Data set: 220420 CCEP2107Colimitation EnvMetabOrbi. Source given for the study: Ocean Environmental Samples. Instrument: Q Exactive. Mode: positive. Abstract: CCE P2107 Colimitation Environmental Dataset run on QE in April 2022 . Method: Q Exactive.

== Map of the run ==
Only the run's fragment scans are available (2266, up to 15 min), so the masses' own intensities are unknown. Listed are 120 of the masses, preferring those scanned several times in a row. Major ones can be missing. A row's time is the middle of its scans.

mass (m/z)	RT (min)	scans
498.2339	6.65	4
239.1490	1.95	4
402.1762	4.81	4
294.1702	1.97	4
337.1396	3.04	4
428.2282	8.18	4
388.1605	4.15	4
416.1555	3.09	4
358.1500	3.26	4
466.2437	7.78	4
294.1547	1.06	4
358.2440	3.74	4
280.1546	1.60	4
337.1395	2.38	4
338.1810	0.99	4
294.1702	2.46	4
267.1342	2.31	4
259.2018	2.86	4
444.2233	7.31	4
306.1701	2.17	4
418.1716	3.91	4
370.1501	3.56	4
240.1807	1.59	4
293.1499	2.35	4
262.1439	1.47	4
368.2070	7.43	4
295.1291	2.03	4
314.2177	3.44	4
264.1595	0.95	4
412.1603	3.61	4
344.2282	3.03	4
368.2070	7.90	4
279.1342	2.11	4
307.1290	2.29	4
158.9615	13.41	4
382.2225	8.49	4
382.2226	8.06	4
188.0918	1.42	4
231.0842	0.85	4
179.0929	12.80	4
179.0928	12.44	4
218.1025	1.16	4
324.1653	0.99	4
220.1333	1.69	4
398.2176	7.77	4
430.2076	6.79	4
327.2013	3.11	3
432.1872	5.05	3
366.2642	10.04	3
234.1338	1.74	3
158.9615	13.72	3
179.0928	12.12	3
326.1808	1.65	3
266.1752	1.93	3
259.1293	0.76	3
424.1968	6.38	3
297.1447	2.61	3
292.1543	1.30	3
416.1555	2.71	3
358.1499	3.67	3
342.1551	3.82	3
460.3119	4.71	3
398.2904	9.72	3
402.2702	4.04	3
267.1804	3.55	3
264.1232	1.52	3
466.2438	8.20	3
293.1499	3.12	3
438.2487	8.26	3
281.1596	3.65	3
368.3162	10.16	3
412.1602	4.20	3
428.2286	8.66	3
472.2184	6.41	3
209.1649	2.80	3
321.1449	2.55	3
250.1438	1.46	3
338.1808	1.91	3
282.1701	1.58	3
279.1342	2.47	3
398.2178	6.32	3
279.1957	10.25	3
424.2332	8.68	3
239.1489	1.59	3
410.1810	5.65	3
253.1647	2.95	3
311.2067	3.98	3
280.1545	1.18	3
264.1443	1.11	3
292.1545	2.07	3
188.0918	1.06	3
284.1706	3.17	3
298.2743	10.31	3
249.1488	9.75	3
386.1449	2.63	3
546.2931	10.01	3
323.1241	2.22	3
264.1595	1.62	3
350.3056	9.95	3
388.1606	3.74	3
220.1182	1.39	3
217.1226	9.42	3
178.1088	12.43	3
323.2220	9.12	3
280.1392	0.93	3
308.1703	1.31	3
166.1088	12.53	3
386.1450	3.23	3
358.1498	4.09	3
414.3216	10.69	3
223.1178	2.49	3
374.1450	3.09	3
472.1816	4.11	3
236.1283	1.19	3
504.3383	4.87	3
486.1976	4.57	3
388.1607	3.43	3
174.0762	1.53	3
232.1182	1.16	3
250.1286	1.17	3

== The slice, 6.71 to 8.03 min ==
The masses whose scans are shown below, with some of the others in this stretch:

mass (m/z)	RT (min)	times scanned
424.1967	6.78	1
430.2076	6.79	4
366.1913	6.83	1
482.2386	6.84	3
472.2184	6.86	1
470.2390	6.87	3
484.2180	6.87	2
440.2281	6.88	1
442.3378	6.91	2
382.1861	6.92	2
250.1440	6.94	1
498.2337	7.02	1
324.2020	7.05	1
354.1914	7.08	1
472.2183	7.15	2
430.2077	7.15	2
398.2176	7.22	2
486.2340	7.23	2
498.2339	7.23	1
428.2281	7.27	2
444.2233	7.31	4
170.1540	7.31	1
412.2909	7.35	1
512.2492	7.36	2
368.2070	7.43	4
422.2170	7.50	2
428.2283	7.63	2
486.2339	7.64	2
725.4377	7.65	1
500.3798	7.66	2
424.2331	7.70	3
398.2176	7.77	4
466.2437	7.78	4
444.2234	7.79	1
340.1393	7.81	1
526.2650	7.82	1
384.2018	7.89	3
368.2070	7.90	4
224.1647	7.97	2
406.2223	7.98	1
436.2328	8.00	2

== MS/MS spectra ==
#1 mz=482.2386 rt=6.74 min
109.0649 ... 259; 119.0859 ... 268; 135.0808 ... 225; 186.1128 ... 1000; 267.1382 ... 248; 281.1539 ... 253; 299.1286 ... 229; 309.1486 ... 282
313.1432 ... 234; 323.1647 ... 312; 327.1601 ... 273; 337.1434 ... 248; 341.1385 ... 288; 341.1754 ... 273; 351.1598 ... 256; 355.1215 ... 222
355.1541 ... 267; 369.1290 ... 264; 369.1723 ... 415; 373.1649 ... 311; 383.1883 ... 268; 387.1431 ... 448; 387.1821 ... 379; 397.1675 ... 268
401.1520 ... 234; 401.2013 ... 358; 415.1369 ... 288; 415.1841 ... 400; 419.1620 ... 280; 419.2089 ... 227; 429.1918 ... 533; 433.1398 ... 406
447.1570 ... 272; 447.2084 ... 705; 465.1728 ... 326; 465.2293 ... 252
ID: Ion formula C24H36NO9+; adduct and structure open.

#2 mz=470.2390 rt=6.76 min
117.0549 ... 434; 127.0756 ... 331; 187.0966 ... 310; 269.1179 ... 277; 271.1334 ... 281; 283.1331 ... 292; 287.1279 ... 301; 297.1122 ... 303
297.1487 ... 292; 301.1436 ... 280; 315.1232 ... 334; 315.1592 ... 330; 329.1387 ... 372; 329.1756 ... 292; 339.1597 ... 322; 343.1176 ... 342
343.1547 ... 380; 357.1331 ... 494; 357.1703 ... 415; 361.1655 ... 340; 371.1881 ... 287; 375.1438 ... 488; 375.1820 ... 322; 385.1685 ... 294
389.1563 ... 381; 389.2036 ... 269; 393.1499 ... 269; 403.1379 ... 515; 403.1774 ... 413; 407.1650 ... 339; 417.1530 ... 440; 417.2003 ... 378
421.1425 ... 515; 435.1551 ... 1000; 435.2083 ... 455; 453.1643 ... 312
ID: Ion formula C23H36NO9+; adduct and structure open.

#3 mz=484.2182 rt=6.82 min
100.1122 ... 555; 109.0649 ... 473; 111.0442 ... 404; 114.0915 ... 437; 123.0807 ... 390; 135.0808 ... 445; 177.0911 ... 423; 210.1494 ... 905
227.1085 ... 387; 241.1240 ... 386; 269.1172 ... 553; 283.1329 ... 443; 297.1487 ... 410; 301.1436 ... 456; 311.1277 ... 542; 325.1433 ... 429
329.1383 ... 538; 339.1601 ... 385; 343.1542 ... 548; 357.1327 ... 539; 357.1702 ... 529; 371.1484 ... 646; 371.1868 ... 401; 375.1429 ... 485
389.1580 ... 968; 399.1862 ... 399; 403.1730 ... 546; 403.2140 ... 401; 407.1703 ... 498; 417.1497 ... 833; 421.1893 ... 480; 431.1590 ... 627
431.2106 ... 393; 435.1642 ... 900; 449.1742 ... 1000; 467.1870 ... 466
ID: Ion formula C23H34NO10+; adduct and structure open.

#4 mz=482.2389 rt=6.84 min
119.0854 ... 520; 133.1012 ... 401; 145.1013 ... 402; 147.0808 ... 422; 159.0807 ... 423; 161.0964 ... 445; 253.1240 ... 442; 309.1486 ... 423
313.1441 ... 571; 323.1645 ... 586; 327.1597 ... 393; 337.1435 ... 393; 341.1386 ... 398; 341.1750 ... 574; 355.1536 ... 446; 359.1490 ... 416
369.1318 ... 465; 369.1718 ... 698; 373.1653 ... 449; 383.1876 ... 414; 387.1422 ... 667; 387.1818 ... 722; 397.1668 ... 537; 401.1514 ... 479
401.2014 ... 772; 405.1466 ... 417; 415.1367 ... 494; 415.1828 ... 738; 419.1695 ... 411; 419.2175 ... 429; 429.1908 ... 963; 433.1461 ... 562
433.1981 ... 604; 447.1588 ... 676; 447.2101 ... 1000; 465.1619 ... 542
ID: C24H36NO9+; most likely C24H32O9 as [M+NH4]+. No structure assigned.

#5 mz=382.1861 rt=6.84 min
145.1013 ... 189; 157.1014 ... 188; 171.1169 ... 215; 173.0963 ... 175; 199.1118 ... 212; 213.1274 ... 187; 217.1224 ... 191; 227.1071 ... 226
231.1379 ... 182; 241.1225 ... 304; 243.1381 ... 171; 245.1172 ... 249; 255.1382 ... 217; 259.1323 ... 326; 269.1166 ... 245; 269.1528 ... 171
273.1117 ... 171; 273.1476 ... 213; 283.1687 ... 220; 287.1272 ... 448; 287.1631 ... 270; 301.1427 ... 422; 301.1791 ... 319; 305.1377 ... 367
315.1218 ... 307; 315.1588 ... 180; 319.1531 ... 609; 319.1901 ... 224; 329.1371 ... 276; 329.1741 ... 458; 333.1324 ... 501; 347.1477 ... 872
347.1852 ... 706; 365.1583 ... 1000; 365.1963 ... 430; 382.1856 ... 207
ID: C19H28NO7+; most likely C19H24O7 as [M+NH4]+. No structure assigned.

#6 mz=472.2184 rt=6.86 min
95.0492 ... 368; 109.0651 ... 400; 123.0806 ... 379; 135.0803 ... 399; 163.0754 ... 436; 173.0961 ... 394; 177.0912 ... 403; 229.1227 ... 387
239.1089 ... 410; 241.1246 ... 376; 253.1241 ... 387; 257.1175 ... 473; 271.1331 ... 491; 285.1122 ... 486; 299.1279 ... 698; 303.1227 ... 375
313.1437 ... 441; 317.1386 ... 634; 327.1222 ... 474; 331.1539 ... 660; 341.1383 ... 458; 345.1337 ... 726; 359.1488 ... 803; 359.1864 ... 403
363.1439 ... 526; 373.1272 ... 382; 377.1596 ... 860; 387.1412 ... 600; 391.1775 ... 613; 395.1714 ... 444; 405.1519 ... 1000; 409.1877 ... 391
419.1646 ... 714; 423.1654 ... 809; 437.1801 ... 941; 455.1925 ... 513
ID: Mass differences fit NH3 to 455.1925. C22H34NO10+; most likely C22H30O10 as [M+NH4]+. No structure assigned. Estimated probability 0.90.

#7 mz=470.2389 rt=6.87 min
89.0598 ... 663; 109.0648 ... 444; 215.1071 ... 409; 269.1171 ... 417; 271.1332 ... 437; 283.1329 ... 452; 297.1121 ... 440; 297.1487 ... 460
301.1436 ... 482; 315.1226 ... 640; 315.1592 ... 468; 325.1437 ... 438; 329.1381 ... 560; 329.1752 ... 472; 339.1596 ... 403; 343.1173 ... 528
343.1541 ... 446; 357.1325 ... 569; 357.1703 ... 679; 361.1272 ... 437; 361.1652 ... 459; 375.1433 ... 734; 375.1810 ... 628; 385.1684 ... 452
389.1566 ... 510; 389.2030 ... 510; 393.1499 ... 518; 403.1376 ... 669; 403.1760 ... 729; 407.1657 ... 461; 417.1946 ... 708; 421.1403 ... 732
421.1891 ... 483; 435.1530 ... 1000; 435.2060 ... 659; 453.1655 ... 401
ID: C23H36NO9+; most likely C23H32O9 as [M+NH4]+. No structure assigned.

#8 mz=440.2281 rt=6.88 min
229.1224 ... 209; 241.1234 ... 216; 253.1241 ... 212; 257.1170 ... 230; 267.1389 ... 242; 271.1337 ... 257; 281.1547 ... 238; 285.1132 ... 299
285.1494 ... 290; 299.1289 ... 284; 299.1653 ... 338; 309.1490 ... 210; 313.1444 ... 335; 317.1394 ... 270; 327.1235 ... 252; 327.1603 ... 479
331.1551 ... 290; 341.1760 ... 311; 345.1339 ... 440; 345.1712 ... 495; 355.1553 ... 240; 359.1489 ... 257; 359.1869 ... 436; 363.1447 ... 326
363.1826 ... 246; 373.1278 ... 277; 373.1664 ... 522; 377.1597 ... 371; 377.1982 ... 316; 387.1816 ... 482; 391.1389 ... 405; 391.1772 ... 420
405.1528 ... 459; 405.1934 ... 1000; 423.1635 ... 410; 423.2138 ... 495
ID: C22H34NO8+; most likely C22H30O8 as [M+NH4]+. No structure assigned.

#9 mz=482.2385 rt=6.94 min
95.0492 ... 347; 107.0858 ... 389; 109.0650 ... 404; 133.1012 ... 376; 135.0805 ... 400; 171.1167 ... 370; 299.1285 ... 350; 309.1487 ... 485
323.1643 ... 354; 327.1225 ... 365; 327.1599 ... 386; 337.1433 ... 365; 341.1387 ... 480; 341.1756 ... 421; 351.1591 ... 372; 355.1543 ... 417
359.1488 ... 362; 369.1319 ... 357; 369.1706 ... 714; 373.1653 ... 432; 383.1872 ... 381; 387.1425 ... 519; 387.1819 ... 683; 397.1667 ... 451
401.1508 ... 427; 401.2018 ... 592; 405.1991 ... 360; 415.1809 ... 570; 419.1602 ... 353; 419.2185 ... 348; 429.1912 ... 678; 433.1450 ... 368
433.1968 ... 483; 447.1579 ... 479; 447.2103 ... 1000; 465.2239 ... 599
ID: Ion formula C24H36NO9+; adduct and structure open.

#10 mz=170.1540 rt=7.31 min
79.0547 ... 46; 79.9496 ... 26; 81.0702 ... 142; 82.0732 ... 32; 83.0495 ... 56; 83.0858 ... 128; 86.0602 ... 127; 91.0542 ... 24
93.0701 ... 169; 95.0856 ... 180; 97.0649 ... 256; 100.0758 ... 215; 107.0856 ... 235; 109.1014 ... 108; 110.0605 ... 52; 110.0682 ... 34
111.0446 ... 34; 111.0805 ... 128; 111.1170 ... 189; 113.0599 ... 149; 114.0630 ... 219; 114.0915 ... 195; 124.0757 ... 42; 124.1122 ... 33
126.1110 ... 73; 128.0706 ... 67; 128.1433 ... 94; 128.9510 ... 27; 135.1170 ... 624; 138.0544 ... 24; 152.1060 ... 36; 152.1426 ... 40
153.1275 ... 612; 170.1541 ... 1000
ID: Ion formula C10H20NO+; adduct and structure open. Estimated probability 1.00.

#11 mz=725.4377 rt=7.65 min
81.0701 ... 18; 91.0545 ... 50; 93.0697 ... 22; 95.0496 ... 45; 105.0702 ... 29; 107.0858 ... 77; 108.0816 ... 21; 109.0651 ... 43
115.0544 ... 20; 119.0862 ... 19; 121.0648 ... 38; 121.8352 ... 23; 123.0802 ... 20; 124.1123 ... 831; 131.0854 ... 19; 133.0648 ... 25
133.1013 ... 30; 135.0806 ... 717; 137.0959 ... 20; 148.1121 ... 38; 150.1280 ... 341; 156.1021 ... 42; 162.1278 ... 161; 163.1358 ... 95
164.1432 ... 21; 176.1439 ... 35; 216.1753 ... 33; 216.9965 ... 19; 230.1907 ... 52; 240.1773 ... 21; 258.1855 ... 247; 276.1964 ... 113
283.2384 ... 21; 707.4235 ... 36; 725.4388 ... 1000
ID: Tentative composition C41H61N2O9+. This ion alone may not settle the call. Estimated probability 0.75.

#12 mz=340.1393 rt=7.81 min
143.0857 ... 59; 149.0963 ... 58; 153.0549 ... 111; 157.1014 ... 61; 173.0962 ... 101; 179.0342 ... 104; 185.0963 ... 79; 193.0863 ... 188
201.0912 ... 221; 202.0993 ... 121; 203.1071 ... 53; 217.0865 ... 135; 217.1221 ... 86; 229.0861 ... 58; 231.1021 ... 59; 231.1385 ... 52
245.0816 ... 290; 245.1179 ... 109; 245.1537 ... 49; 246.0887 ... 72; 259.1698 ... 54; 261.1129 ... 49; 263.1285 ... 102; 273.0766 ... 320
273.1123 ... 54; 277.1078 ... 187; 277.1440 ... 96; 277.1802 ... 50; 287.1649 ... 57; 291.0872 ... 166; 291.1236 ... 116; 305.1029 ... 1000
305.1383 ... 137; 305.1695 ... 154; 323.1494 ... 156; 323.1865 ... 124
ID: C16H22NO7+; most likely C16H18O7 as [M+NH4]+. No structure assigned. Estimated probability 0.99.

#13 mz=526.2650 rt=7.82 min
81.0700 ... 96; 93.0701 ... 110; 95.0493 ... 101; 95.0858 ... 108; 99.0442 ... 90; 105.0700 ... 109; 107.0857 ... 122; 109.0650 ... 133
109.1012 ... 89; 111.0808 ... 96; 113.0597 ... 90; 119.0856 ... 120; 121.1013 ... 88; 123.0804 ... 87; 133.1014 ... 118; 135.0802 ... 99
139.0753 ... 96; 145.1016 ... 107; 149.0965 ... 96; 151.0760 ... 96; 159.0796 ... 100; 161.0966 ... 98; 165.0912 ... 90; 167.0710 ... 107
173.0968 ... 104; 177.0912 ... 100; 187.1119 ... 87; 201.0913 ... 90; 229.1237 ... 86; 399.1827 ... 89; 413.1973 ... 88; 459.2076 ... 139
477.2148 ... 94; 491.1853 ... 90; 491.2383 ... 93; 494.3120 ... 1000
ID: By mass alone: 133.1014 C10H13+, 119.0856 C9H11+, 109.0650 C7H9O+, 107.0857 C8H11+, 93.0701 C7H9+.

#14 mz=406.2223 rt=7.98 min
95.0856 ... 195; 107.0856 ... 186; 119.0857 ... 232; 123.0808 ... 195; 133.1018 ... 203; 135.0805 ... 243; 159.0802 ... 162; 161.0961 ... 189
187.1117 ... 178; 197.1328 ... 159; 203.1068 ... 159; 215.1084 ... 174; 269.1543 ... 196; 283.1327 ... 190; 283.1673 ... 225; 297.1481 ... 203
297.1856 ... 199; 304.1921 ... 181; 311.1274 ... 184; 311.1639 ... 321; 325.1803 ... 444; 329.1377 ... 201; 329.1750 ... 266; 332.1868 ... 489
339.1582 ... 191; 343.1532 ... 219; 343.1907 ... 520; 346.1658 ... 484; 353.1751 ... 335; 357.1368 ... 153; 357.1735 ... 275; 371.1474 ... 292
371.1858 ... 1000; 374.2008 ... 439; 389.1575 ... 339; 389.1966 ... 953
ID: Ion formula C22H32NO6+; adduct and structure open. Estimated probability 0.99.

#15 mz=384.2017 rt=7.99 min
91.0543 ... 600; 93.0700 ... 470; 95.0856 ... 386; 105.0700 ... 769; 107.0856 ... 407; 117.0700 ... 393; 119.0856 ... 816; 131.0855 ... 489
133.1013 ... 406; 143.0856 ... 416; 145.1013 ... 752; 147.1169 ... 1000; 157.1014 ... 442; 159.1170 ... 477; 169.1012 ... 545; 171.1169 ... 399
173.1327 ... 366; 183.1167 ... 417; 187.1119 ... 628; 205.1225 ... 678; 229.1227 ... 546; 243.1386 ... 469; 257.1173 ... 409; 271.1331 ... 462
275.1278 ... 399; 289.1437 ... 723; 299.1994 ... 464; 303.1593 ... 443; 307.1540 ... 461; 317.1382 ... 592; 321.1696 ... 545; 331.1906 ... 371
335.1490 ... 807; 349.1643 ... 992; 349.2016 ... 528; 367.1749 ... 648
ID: Mass differences fit NH3 to 367.1749, H2O + NH3 to 349.1643. C19H30NO7+; most likely C19H26O7 as [M+NH4]+. No structure assigned. This scan alone may not settle the call. Estimated probability 0.77.

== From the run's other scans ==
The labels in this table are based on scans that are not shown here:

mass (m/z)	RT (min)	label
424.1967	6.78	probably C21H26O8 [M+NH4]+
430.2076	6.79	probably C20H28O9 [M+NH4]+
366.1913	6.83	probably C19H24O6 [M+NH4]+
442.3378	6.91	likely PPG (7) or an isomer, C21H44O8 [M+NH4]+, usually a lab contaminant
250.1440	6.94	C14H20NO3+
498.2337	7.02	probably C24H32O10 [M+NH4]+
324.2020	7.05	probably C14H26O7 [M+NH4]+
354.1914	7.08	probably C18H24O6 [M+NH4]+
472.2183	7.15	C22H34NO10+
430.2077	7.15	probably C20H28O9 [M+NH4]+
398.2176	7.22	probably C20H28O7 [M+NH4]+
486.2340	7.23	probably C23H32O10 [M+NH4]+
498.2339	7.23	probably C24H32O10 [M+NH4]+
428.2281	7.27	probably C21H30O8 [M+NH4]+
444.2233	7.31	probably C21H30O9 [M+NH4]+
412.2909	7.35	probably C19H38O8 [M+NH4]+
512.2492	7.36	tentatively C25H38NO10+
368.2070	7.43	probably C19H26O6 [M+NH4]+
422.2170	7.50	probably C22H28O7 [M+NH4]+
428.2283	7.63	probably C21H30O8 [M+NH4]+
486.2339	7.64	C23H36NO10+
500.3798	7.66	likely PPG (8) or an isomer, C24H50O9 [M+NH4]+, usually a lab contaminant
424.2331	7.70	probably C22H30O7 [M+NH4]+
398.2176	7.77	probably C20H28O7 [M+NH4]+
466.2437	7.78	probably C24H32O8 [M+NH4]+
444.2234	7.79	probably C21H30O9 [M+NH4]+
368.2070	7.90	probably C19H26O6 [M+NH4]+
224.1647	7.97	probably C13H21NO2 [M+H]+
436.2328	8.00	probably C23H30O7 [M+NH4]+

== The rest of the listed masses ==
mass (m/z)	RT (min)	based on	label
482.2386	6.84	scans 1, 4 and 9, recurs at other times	probably C24H32O9 [M+NH4]+ (perhaps background, or a peak's tail)
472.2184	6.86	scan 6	probably C22H30O10 [M+NH4]+
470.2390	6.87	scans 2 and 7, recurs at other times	probably C23H32O9 [M+NH4]+ (perhaps background, or a peak's tail)
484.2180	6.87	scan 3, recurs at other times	probably C23H34NO10+ (perhaps background, or a peak's tail)
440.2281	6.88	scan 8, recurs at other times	probably C22H30O8 [M+NH4]+ (perhaps background, or a peak's tail)
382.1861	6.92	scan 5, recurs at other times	probably C19H24O7 [M+NH4]+ (perhaps background, or a peak's tail)
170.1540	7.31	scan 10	C10H20NO+
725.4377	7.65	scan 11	tentatively C41H61N2O9+
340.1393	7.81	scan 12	probably C16H18O7 [M+NH4]+
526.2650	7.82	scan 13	no label
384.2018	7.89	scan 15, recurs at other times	probably C19H26O7 [M+NH4]+ (perhaps background, or a peak's tail)
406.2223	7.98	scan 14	C22H32NO6+